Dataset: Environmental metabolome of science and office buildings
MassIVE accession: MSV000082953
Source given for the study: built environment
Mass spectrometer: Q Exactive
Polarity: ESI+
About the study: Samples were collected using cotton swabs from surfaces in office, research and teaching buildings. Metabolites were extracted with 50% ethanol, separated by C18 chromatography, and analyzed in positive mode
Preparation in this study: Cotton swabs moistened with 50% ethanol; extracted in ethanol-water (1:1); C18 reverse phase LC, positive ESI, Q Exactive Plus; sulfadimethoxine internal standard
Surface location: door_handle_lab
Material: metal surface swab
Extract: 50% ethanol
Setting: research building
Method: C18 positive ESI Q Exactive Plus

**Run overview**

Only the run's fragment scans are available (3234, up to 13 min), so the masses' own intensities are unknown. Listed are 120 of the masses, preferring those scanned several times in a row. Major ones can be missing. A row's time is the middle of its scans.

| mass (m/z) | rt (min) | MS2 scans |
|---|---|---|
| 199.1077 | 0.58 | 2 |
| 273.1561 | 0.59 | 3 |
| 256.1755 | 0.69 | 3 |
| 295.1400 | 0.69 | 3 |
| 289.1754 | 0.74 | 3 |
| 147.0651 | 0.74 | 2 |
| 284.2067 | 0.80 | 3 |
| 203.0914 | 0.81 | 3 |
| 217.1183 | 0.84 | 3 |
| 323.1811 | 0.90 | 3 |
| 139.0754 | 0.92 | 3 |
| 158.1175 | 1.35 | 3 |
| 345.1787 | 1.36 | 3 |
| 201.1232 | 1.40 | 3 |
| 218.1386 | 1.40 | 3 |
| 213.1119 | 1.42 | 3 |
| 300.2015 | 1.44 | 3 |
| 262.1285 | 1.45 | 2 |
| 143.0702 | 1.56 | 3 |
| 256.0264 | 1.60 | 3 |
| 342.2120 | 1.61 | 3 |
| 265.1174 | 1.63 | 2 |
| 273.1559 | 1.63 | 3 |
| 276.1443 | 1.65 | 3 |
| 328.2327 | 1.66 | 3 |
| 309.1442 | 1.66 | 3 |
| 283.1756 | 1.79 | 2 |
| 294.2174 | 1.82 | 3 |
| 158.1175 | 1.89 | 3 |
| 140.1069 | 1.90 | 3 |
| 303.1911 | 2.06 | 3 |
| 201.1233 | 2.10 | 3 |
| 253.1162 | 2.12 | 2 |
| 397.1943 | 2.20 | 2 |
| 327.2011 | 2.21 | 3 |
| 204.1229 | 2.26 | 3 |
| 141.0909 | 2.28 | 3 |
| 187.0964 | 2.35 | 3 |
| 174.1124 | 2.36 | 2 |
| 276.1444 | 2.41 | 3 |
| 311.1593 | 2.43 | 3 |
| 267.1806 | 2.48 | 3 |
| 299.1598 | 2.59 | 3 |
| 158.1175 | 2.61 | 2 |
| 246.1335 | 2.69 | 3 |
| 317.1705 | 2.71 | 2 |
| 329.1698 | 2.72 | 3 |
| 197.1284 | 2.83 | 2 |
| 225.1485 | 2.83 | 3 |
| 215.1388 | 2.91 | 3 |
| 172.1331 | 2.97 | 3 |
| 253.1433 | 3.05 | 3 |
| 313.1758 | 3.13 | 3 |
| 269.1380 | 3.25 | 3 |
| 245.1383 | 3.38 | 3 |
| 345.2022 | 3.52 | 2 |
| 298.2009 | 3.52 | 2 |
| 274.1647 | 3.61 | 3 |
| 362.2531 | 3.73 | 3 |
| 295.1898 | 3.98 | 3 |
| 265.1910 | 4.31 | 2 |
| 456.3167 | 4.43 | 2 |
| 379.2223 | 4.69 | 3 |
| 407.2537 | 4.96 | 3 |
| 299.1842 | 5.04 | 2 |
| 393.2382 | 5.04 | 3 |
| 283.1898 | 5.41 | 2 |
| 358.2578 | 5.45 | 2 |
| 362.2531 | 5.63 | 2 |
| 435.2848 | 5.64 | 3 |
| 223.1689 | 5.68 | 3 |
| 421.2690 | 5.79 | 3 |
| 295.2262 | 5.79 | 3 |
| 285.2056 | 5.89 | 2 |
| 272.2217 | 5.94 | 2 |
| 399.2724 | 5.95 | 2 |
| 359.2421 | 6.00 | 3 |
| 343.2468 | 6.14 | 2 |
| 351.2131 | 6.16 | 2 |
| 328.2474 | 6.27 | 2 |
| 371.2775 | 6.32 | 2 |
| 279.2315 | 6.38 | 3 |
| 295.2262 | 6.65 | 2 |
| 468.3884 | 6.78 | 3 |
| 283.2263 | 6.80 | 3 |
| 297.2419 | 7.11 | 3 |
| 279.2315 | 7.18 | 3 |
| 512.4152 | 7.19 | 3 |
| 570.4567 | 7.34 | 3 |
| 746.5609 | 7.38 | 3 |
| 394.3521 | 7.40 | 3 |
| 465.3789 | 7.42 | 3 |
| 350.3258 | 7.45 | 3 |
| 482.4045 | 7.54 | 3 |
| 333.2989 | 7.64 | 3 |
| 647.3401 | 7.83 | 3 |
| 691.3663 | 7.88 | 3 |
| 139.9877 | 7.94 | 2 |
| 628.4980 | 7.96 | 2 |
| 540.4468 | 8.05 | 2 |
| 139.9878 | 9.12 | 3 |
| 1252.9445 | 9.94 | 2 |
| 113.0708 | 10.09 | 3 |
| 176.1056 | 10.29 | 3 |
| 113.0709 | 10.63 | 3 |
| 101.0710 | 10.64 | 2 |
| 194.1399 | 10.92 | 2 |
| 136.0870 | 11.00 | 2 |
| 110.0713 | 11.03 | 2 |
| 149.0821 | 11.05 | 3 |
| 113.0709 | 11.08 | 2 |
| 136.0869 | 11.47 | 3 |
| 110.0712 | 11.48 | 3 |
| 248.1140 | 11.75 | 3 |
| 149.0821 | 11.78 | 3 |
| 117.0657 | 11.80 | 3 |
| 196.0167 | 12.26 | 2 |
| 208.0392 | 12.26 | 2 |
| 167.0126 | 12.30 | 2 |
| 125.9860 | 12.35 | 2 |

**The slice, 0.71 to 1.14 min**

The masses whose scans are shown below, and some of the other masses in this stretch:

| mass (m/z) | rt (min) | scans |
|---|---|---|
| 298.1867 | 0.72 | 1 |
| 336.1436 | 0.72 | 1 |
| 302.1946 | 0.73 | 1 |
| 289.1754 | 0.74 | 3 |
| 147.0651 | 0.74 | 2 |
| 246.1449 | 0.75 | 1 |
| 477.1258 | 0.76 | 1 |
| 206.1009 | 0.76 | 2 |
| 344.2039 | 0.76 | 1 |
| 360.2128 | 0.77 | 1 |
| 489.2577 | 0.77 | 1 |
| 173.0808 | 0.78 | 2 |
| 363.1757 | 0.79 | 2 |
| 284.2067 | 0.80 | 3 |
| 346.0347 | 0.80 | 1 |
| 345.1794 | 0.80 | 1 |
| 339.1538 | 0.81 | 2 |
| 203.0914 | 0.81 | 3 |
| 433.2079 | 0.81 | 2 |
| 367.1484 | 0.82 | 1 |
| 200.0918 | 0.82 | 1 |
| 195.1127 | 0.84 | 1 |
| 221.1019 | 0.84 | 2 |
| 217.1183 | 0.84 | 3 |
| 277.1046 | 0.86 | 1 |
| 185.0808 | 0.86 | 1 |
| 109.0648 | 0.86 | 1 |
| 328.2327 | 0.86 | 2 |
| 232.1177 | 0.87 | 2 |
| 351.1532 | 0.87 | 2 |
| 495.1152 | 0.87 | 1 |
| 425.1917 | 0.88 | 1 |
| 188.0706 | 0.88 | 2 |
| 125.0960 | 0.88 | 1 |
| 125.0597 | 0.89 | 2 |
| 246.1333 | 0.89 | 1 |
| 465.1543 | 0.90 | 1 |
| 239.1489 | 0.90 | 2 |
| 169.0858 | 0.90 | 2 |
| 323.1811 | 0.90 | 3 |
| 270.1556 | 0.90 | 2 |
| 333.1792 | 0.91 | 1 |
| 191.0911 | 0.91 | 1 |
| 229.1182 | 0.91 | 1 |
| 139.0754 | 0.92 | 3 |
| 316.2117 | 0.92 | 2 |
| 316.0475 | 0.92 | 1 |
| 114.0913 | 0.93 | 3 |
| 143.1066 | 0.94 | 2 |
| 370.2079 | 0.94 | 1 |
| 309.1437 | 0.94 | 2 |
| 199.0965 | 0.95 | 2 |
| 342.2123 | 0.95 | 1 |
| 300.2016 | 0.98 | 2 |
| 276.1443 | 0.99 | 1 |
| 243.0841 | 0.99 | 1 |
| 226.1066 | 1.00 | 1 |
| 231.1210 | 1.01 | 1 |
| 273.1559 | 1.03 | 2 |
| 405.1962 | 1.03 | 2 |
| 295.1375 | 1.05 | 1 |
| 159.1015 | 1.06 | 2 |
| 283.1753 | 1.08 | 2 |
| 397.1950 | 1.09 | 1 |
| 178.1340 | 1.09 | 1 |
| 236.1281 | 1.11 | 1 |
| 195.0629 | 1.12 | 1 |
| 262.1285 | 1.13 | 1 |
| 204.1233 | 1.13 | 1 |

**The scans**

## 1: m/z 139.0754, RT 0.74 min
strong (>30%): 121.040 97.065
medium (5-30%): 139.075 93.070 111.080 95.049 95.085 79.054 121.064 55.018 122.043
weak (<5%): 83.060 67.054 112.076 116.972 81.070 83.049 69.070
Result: Ion formula C8H11O2+; adduct and structure open.

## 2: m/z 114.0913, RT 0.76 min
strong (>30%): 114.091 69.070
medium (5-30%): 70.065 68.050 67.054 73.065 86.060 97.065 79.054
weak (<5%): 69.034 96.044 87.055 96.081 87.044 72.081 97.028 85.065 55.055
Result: Ion formula C6H12NO+; adduct and structure open.
Annotated peaks:
- 55.055 C4H7+ loss of C2H5NO
- 67.054 C5H7+ loss of CH5NO
- 68.050 C4H6N+ loss of C2H6O
- 69.034 C4H5O+ loss of C2H7N
- 69.070 C5H9+ loss of CH3NO
- 70.065 C4H8N+ loss of C2H4O
- 72.081 C4H10N+ loss of C2H2O
- 73.065 C4H9O+ loss of C2H3N
- 79.054 C6H7+ loss of H2O + NH3
- 85.065 C5H9O+ loss of CH3N
- 86.060 C4H8NO+ loss of C2H4
- 96.081 C6H10N+ loss of H2O
- 97.065 C6H9O+ loss of NH3
- 114.091 precursor

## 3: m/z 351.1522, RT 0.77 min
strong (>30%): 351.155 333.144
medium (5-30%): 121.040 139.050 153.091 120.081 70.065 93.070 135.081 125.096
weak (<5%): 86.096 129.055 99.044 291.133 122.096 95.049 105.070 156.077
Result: By mass alone: 156.077 C6H10N3O2+, 139.050 C6H7N2O2+, 135.081 C9H11O+, 129.055 C6H9O3+, 125.096 C8H13O+, 122.096 C8H12N+, 120.081 C8H10N+, 105.070 C8H9+, 99.044 C5H7O2+, 95.049 C6H7O+, 93.070 C7H9+, 86.096 C5H12N+, 70.065 C4H8N+. Often a marker: 120.081 (phenylalanine immonium), 70.065 (proline immonium); isomers are possible.

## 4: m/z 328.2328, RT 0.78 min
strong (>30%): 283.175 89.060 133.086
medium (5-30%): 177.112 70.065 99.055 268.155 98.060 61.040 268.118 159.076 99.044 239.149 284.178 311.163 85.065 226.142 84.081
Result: Tentative composition C14H34NO7+.
Candidates for C14H30O7 [M+NH4]+, with the chance of each:
- 19% CCOCCOCCOCCOCCOCCOCCO
- 8% CCC(O)COCCOCCOCCOCCOCCO
- 73% something else
Annotated peaks:
- 85.065 C5H9O+
- 89.060 C4H9O2+
- 99.044 C5H7O2+
- 133.086 C6H13O3+
- 177.112 C8H17O4+
- 239.149 C10H23O6+ loss of C4H11NO
- 283.175 C12H27O7+ loss of C2H7N

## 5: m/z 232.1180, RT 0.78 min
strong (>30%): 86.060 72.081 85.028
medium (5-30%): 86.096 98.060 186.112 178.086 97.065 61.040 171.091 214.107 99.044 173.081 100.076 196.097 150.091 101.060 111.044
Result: C10H18NO5+; most likely C10H17NO5 as [M+H]+. No structure assigned.
Annotated peaks:
- 72.081 C4H10N+ loss of C6H8O5
- 85.028 C4H5O2+ loss of C6H13NO3
- 86.060 C4H8NO+ loss of C6H10O4
- 86.096 C5H12N+ loss of C5H6O5
- 97.065 C6H9O+ loss of C4H9NO4
- 98.060 C5H8NO+ loss of C5H10O4
- 99.044 C5H7O2+ loss of C5H11NO3
- 100.076 C5H10NO+ loss of C5H8O4
- 101.060 C5H9O2+ loss of C5H9NO3
- 111.044 C6H7O2+ loss of C4H11NO3
- 150.091 C9H12NO+
- 173.081 C8H13O4+ loss of C2H5NO
- 178.086 C10H12NO2+ loss of 3 H2O
- 186.112 C9H16NO3+ loss of CH2O2
- 196.097 C10H14NO3+ loss of 2 H2O
- 214.107 C10H16NO4+ loss of H2O

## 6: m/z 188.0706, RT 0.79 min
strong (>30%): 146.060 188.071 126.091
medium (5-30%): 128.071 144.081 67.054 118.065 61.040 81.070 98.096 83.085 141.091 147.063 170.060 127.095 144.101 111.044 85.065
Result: Ion formula C11H10NO2+; adduct and structure open.
Annotated peaks:
- 67.054 C5H7+ loss of C6H3NO2
- 111.044 C6H7O2+ loss of C5H3N
- 118.065 C8H8N+ loss of C3H2O2
- 144.081 C10H10N+ loss of CO2
- 146.060 C9H8NO+ loss of C2H2O
- 170.060 C11H8NO+ loss of H2O
- 188.071 precursor

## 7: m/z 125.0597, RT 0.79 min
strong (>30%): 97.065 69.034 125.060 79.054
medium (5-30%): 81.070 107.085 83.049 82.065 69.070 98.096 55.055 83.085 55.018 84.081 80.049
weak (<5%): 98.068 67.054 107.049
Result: Ion formula C7H9O2+; adduct and structure open.
Annotated peaks:
- 55.018 C3H3O+ loss of C4H6O
- 55.055 C4H7+ loss of C3H2O2
- 67.054 C5H7+ loss of C2H2O2
- 69.034 C4H5O+ loss of C3H4O
- 69.070 C5H9+ loss of C2O2
- 79.054 C6H7+ loss of CH2O2
- 81.070 C6H9+ loss of CO2
- 83.049 C5H7O+ loss of C2H2O
- 97.065 C6H9O+ loss of CO
- 107.049 C7H7O+ loss of H2O
- 125.060 precursor

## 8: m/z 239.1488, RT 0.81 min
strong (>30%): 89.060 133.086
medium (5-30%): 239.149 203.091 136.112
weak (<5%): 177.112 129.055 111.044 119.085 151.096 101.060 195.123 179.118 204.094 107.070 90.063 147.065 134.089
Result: Ion formula C10H23O6+; adduct and structure open. Likely class: Organooxygen compounds. Possibly formed in the source.
Annotated peaks:
- 89.060 C4H9O2+ loss of C6H14O4
- 111.044 C6H7O2+
- 129.055 C6H9O3+
- 133.086 C6H13O3+ loss of C4H10O3
- 177.112 C8H17O4+ loss of C2H6O2
- 239.149 precursor

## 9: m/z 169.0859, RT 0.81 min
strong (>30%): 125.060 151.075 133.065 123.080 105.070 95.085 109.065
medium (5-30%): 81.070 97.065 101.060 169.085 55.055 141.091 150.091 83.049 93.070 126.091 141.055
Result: Ion formula C9H13O3+; adduct and structure open.
Annotated peaks:
- 55.055 C4H7+ loss of C5H6O3
- 81.070 C6H9+ loss of C3H4O3
- 83.049 C5H7O+ loss of C4H6O2
- 93.070 C7H9+ loss of C2H4O3
- 95.085 C7H11+ loss of C2H2O3
- 97.065 C6H9O+ loss of C3H4O2
- 101.060 C5H9O2+ loss of C4H4O
- 105.070 C8H9+ loss of CH2O2 + H2O
- 109.065 C7H9O+ loss of C2H4O2
- 123.080 C8H11O+ loss of CH2O2
- 125.060 C7H9O2+ loss of C2H4O
- 133.065 C9H9O+ loss of 2 H2O
- 141.055 C7H9O3+ loss of C2H4
- 141.091 C8H13O2+ loss of CO
- 151.075 C9H11O2+ loss of H2O
- 169.085 precursor

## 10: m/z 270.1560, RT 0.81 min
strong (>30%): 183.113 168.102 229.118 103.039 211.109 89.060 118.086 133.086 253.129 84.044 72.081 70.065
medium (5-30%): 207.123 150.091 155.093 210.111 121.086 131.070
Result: Mass differences fit NH3 to 253.129. By mass alone: 155.093 C6H11N4O+, 150.091 C9H12NO+, 133.086 C6H13O3+, 121.086 C5H13O3+, 118.086 C5H12NO2+, 89.060 C4H9O2+, 84.044 C4H6NO+, 72.081 C4H10N+, 70.065 C4H8N+. Often a marker: 133.086 (polyethylene glycol unit), 89.060 (polyethylene glycol unit), 84.044 (glutamate or glutamine fragment); isomers are possible.

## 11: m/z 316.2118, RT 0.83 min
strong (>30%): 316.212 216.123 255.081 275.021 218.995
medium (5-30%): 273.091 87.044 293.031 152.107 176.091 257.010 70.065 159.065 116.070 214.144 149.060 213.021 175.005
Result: Tentative composition C16H30NO5+.
Candidates for C16H29NO5 [M+H]+, with the chance of each:
- 7% COC(=O)CCC(=O)OCCN1C(C)(C)CC(O)CC1(C)C
- 3% C=C(CC(=O)OC)OOCCN1C(C)(C)CC(O)CC1(C)C
- 90% something else
Annotated peaks:
- 70.065 C4H8N+
- 87.044 C4H7O2+
- 116.070 C5H10NO2+
- 149.060 C9H9O2+
- 152.107 C9H14NO+ loss of C7H16O4
- 159.065 C7H11O4+ loss of C9H19NO
- 176.091 C7H14NO4+ loss of C9H16O
- 214.144 C11H20NO3+ loss of C5H10O2
- 216.123 C10H18NO4+ loss of C6H12O
- 316.212 precursor

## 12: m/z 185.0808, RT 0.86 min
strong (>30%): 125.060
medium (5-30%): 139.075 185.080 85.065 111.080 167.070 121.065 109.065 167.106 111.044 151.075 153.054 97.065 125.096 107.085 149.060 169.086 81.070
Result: C9H13O4+; most likely C9H12O4 as [M+H]+. No structure assigned.
Annotated peaks:
- 81.070 C6H9+ loss of C3H4O4
- 85.065 C5H9O+ loss of C4H4O3
- 97.065 C6H9O+ loss of C3H4O3
- 107.085 C8H11+ loss of CH2O4
- 109.065 C7H9O+ loss of C2H4O3
- 111.044 C6H7O2+ loss of C3H6O2
- 111.080 C7H11O+ loss of C2H2O3
- 121.065 C8H9O+ loss of CH2O2 + H2O
- 125.060 C7H9O2+ loss of C2H4O2
- 139.075 C8H11O2+ loss of CH2O2
- 149.060 C9H9O2+ loss of 2 H2O
- 153.054 C8H9O3+ loss of CH4O
- 167.070 C9H11O3+ loss of H2O
- 185.080 precursor

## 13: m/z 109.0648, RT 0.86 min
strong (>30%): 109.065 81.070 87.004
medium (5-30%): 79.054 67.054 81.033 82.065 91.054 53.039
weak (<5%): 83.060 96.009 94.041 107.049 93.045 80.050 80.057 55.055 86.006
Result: C7H9O+; most likely C7H8O as [M+H]+. No structure assigned.
Candidates for C7H8O [M+H]+, with the chance of each:
- 6% 2-Allylfuran, C=CCc1ccco1
- 4% 3-prop-2-enylfuran, C=CCc1ccoc1
- 90% something else
Annotated peaks:
- 53.039 C4H5+ loss of C3H4O
- 55.055 C4H7+ loss of C3H2O
- 67.054 C5H7+ loss of C2H2O
- 79.054 C6H7+ loss of CH2O
- 81.033 C5H5O+ loss of C2H4
- 81.070 C6H9+ loss of CO
- 91.054 C7H7+ loss of H2O
- 109.065 precursor

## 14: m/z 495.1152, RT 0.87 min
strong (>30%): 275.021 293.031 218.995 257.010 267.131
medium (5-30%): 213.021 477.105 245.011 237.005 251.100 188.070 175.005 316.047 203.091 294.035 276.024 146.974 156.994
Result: Likely iron adduct ion: FeC18H31O12+.

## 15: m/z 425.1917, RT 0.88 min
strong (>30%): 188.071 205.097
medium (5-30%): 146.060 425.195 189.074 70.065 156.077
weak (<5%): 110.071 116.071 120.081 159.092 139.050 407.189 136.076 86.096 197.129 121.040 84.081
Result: Tentative composition C20H29N2O8+. The call may need more than this one scan.
Annotated peaks:
- 70.065 C4H8N+
- 146.060 C9H8NO+
- 188.071 C11H10NO2+
- 205.097 C11H13N2O2+
- 425.195 precursor

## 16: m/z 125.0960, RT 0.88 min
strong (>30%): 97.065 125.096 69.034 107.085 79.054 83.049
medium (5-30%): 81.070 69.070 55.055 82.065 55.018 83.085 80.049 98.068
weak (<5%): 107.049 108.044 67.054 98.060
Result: Ion formula C8H13O+; adduct and structure open.
Annotated peaks:
- 55.018 C3H3O+ loss of C5H10
- 55.055 C4H7+ loss of C4H6O
- 67.054 C5H7+ loss of C3H6O
- 69.034 C4H5O+ loss of C4H8
- 69.070 C5H9+ loss of C3H4O
- 79.054 C6H7+ loss of C2H6O
- 81.070 C6H9+ loss of C2H4O
- 83.049 C5H7O+ loss of C3H6
- 83.085 C6H11+ loss of C2H2O
- 97.065 C6H9O+ loss of C2H4
- 107.085 C8H11+ loss of H2O
- 125.096 precursor

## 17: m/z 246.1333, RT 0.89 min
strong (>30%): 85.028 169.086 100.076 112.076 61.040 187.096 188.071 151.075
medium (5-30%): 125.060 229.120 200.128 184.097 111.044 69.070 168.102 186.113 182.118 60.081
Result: acylcarnitine; CAR 4:1;O; C11H19NO5; [M+H]+.
Annotated peaks:
- 60.081 C3H10N+ loss of C8H10O5
- 69.070 C5H9+ loss of C6H11NO5
- 85.028 C4H5O2+ loss of C7H15NO3
- 100.076 C5H10NO+ loss of C6H10O4
- 111.044 C6H7O2+ loss of C5H13NO3
- 112.076 C6H10NO+ loss of C5H10O4
- 125.060 C7H9O2+ loss of C4H11NO3
- 151.075 C9H11O2+
- 168.102 C9H14NO2+ loss of C2H6O3
- 169.086 C9H13O3+ loss of C2H7NO2
- 182.118 C10H16NO2+ loss of CH2O2 + H2O
- 184.097 C9H14NO3+ loss of C2H6O2
- 186.113 C9H16NO3+ loss of C2H4O2
- 187.096 C9H15O4+ loss of C2H5NO
- 200.128 C10H18NO3+ loss of CH2O2

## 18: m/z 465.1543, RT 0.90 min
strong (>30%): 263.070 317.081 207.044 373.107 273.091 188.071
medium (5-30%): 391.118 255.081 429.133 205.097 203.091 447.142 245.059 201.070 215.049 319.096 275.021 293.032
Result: Mass differences fit 2 H2O to 429.133.

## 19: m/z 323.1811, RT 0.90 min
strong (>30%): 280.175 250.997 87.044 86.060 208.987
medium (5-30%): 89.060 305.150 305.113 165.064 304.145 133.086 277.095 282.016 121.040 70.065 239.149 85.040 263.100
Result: Mass differences fit HNCO to 280.175. By mass alone: 133.086 C6H13O3+, 89.060 C4H9O2+, 87.044 C4H7O2+, 86.060 C4H8NO+, 85.040 C3H5N2O+, 70.065 C4H8N+. Often a marker: 89.060 (polyethylene glycol unit); isomers are possible.

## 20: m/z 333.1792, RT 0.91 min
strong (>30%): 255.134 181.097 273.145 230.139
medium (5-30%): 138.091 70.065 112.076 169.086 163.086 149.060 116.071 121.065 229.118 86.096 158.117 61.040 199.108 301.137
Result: By mass alone: 158.117 C8H16NO2+, 138.091 C8H12NO+, 121.065 C8H9O+, 116.071 C5H10NO2+, 112.076 C6H10NO+, 86.096 C5H12N+, 70.065 C4H8N+. Often a marker: 86.096 (leucine or isoleucine immonium), 70.065 (proline immonium); isomers are possible.

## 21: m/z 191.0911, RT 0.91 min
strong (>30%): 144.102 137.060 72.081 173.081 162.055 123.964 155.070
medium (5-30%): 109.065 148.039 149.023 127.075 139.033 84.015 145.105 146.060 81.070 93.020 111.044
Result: C8H15O5+; most likely C8H14O5 as [M+H]+. No structure assigned. Much of the strong signal is not assigned to this ion.

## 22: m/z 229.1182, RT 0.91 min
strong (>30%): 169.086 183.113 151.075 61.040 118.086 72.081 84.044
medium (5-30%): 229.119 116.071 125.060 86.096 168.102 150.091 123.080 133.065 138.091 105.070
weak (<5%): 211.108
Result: Ion formula C10H17N2O4+; adduct and structure open. Likely class: Carboxylic acids and derivatives.
Annotated peaks:
- 72.081 C4H10N+ loss of C6H7NO4
- 84.044 C4H6NO+ loss of C6H11NO3
- 86.096 C5H12N+ loss of C5H5NO4
- 105.070 C8H9+ loss of C2H8N2O4
- 116.071 C5H10NO2+ loss of C5H7NO2
- 118.086 C5H12NO2+ loss of C5H5NO2
- 123.080 C8H11O+ loss of C2H6N2O3
- 125.060 C7H9O2+ loss of C3H8N2O2
- 133.065 C9H9O+
- 138.091 C8H12NO+ loss of C2H5NO3
- 150.091 C9H12NO+ loss of CH5NO3
- 151.075 C9H11O2+ loss of CH6N2O2
- 168.102 C9H14NO2+ loss of CH3NO2
- 169.086 C9H13O3+ loss of CH4N2O
- 183.113 C9H15N2O2+ loss of CH2O2
- 211.108 C10H15N2O3+ loss of H2O
- 229.119 precursor

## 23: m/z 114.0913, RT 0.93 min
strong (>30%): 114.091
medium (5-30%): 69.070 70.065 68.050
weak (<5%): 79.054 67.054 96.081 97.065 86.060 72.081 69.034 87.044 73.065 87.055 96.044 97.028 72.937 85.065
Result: Ion formula C6H12NO+; adduct and structure open.
Annotated peaks:
- 67.054 C5H7+ loss of CH5NO
- 68.050 C4H6N+ loss of C2H6O
- 69.034 C4H5O+ loss of C2H7N
- 69.070 C5H9+ loss of CH3NO
- 70.065 C4H8N+ loss of C2H4O
- 72.081 C4H10N+ loss of C2H2O
- 73.065 C4H9O+ loss of C2H3N
- 79.054 C6H7+ loss of H2O + NH3
- 85.065 C5H9O+ loss of CH3N
- 86.060 C4H8NO+ loss of C2H4
- 96.081 C6H10N+ loss of H2O
- 97.065 C6H9O+ loss of NH3
- 114.091 precursor

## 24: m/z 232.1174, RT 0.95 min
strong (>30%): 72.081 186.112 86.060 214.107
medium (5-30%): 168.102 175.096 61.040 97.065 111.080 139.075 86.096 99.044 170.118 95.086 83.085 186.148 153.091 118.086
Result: C10H18NO5+; most likely C10H17NO5 as [M+H]+. No structure assigned. Likely class: Carboxylic acids and derivatives.
Candidates for C10H17NO5 [M+H]+, with the chance of each:
- 22% Suberyl glycine, O=C(O)CCCCCCC(=O)NCC(=O)O
- 78% something else
Annotated peaks:
- 72.081 C4H10N+ loss of C6H8O5
- 83.085 C6H11+ loss of C4H7NO5
- 86.060 C4H8NO+ loss of C6H10O4
- 86.096 C5H12N+ loss of C5H6O5
- 95.086 C7H11+ loss of C3H7NO5
- 97.065 C6H9O+ loss of C4H9NO4
- 99.044 C5H7O2+ loss of C5H11NO3
- 111.080 C7H11O+ loss of C3H7NO4
- 118.086 C5H12NO2+ loss of C5H6O3
- 139.075 C8H11O2+ loss of C2H7NO3
- 153.091 C9H13O2+ loss of CH5NO3
- 168.102 C9H14NO2+ loss of CH2O2 + H2O
- 170.118 C9H16NO2+ loss of CH2O3
- 175.096 C8H15O4+ loss of C2H3NO
- 186.112 C9H16NO3+ loss of CH2O2
- 214.107 C10H16NO4+ loss of H2O

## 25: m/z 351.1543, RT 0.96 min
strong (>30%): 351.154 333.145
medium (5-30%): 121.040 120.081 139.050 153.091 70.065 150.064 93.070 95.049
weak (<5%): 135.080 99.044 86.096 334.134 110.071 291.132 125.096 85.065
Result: Tentative composition C17H23N2O6+. The call may need more than this one scan.
Annotated peaks:
- 70.065 C4H8N+
- 85.065 C5H9O+
- 86.096 C5H12N+
- 93.070 C7H9+
- 95.049 C6H7O+
- 99.044 C5H7O2+
- 120.081 C8H10N+
- 121.040 C6H5N2O+
- 125.096 C8H13O+
- 135.080 C9H11O+
- 139.050 C6H7N2O2+
- 153.091 C9H13O2+ loss of C8H10N2O4
- 333.145 C17H21N2O5+ loss of H2O
- 351.154 precursor

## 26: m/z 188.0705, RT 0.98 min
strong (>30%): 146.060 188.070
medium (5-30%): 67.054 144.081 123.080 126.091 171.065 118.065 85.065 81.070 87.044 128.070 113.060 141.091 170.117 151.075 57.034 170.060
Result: Ion formula C11H10NO2+; adduct and structure open. Possibly formed in the source.
Annotated peaks:
- 57.034 C3H5O+ loss of C8H5NO
- 67.054 C5H7+ loss of C6H3NO2
- 118.065 C8H8N+ loss of C3H2O2
- 144.081 C10H10N+ loss of CO2
- 146.060 C9H8NO+ loss of C2H2O
- 170.060 C11H8NO+ loss of H2O
- 188.070 precursor

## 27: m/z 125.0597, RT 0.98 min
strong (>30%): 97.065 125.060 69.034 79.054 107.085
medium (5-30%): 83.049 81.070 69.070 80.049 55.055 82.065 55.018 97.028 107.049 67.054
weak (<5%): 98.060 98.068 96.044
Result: Ion formula C7H9O2+; adduct and structure open.
Annotated peaks:
- 55.018 C3H3O+ loss of C4H6O
- 55.055 C4H7+ loss of C3H2O2
- 67.054 C5H7+ loss of C2H2O2
- 69.034 C4H5O+ loss of C3H4O
- 69.070 C5H9+ loss of C2O2
- 79.054 C6H7+ loss of CH2O2
- 81.070 C6H9+ loss of CO2
- 83.049 C5H7O+ loss of C2H2O
- 97.028 C5H5O2+ loss of C2H4
- 97.065 C6H9O+ loss of CO
- 107.049 C7H7O+ loss of H2O
- 125.060 precursor

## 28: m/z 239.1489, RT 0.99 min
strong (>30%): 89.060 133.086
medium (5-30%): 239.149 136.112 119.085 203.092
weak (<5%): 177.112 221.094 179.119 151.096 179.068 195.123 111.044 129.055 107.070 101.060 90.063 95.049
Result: Ion formula C10H23O6+; adduct and structure open. Likely class: Organooxygen compounds. Possibly formed in the source.
Annotated peaks:
- 89.060 C4H9O2+ loss of C6H14O4
- 119.085 C9H11+
- 133.086 C6H13O3+ loss of C4H10O3
- 177.112 C8H17O4+ loss of C2H6O2
- 239.149 precursor

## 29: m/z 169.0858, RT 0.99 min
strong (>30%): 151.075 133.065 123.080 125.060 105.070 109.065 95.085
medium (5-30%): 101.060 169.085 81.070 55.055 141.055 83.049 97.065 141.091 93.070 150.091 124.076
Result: Ion formula C9H13O3+; adduct and structure open.
Annotated peaks:
- 55.055 C4H7+ loss of C5H6O3
- 81.070 C6H9+ loss of C3H4O3
- 83.049 C5H7O+ loss of C4H6O2
- 93.070 C7H9+ loss of C2H4O3
- 95.085 C7H11+ loss of C2H2O3
- 97.065 C6H9O+ loss of C3H4O2
- 101.060 C5H9O2+ loss of C4H4O
- 105.070 C8H9+ loss of CH2O2 + H2O
- 109.065 C7H9O+ loss of C2H4O2
- 123.080 C8H11O+ loss of CH2O2
- 125.060 C7H9O2+ loss of C2H4O
- 133.065 C9H9O+ loss of 2 H2O
- 141.055 C7H9O3+ loss of C2H4
- 141.091 C8H13O2+ loss of CO
- 151.075 C9H11O2+ loss of H2O
- 169.085 precursor

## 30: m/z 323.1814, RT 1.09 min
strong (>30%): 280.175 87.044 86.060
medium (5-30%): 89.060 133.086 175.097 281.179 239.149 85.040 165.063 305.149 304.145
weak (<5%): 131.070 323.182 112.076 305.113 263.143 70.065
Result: Formula candidates: C13H27N2O7+ 0.24. Mass differences fit HNCO to 280.175. By mass alone: 133.086 C6H13O3+, 89.060 C4H9O2+, 87.044 C4H7O2+, 86.060 C4H8NO+, 85.040 C3H5N2O+. Often a marker: 89.060 (polyethylene glycol unit); isomers are possible.

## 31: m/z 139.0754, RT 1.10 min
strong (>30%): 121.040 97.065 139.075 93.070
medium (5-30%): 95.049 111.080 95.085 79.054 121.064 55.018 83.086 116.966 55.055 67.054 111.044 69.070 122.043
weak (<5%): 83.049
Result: Ion formula C8H11O2+; adduct and structure open. Possibly formed in the source.
Annotated peaks:
- 55.018 C3H3O+ loss of C5H8O
- 55.055 C4H7+ loss of C4H4O2
- 67.054 C5H7+ loss of C3H4O2
- 69.070 C5H9+ loss of C3H2O2
- 79.054 C6H7+ loss of C2H4O2
- 83.049 C5H7O+ loss of C3H4O
- 83.086 C6H11+ loss of C2O2
- 93.070 C7H9+ loss of CH2O2
- 95.049 C6H7O+ loss of C2H4O
- 95.085 C7H11+ loss of CO2
- 97.065 C6H9O+ loss of C2H2O
- 111.044 C6H7O2+ loss of C2H4
- 111.080 C7H11O+ loss of CO
- 121.064 C8H9O+ loss of H2O
- 139.075 precursor

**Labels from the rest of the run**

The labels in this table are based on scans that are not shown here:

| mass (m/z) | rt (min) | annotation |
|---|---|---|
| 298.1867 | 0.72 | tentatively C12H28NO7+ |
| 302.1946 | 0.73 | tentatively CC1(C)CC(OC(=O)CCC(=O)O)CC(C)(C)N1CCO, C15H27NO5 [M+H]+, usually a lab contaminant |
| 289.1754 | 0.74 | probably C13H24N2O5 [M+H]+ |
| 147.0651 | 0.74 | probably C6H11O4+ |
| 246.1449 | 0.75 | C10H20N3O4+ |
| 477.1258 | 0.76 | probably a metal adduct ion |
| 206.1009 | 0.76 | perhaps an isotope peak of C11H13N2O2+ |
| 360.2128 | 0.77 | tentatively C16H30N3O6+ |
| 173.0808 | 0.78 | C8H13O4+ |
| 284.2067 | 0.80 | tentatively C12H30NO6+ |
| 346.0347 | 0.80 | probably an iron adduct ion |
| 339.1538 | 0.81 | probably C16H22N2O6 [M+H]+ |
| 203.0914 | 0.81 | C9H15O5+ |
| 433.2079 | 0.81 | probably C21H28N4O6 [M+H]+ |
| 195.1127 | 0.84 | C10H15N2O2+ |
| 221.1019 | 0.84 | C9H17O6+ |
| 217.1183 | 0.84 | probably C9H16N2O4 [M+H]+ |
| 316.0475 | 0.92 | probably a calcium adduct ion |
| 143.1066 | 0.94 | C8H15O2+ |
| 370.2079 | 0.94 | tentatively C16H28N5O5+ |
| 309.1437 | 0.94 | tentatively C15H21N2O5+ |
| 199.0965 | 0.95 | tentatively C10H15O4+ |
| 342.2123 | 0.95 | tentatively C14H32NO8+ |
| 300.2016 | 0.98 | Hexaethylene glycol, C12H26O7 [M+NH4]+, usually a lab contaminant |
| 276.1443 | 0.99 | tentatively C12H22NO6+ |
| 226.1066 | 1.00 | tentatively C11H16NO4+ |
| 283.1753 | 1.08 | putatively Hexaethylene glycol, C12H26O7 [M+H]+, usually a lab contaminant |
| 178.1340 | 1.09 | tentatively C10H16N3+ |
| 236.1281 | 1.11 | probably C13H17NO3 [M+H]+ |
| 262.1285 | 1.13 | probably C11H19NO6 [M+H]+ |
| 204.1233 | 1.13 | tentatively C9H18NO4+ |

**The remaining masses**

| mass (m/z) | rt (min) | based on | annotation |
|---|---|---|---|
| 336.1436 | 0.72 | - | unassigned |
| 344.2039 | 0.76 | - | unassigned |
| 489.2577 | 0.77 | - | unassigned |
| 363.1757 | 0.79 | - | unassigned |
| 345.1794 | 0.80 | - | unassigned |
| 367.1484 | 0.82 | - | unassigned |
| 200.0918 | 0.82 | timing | probably [M+H-NH3]+ of the molecule that gives 217.1183 (C9H16N2O4) |
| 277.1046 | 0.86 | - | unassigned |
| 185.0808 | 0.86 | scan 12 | probably C9H12O4 [M+H]+ |
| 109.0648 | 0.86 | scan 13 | probably C7H8O [M+H]+ |
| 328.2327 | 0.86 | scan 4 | tentatively C14H34NO7+ |
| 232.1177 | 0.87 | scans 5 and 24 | probably C10H17NO5 [M+H]+ |
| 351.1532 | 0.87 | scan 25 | tentatively C17H23N2O6+ |
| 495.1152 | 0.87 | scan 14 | probably an iron adduct ion |
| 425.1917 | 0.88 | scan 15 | tentatively C20H29N2O8+ |
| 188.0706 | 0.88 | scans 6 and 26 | C11H10NO2+ |
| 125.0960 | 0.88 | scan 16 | C8H13O+ |
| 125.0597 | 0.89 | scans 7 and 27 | C7H9O2+ |
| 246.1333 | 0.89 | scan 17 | CAR 4:1;O, C11H19NO5 [M+H]+ |
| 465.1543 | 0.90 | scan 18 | unassigned |
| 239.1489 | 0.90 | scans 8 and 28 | C10H23O6+, in a PEG-type series, so probably a contaminant |
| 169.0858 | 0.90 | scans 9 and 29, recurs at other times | C9H13O3+ (perhaps background, or a peak's tail) |
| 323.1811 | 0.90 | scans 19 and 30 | unassigned |
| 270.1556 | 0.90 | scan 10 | unassigned |
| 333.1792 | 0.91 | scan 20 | unassigned |
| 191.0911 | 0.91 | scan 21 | probably C8H14O5 [M+H]+ (the spectrum may be mixed) |
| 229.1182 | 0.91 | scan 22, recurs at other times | C10H17N2O4+ (perhaps background, or a peak's tail) |
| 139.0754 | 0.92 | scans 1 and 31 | probably C8H11O2+ |
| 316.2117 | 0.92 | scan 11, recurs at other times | tentatively C16H30NO5+ (perhaps background, or a peak's tail) |
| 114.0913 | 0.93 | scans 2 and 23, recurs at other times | C6H12NO+ (perhaps background, or a peak's tail) |
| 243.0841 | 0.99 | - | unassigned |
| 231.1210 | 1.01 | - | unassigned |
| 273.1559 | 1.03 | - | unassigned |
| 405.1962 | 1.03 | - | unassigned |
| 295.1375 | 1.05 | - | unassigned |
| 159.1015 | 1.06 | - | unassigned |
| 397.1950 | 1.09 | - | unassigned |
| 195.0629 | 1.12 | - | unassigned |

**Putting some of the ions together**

- At 0.84 min, 2 masses probably come from one molecule, C9H16N2O4: 217.1183 [M+H]+ and 200.0918 [M+H-NH3]+.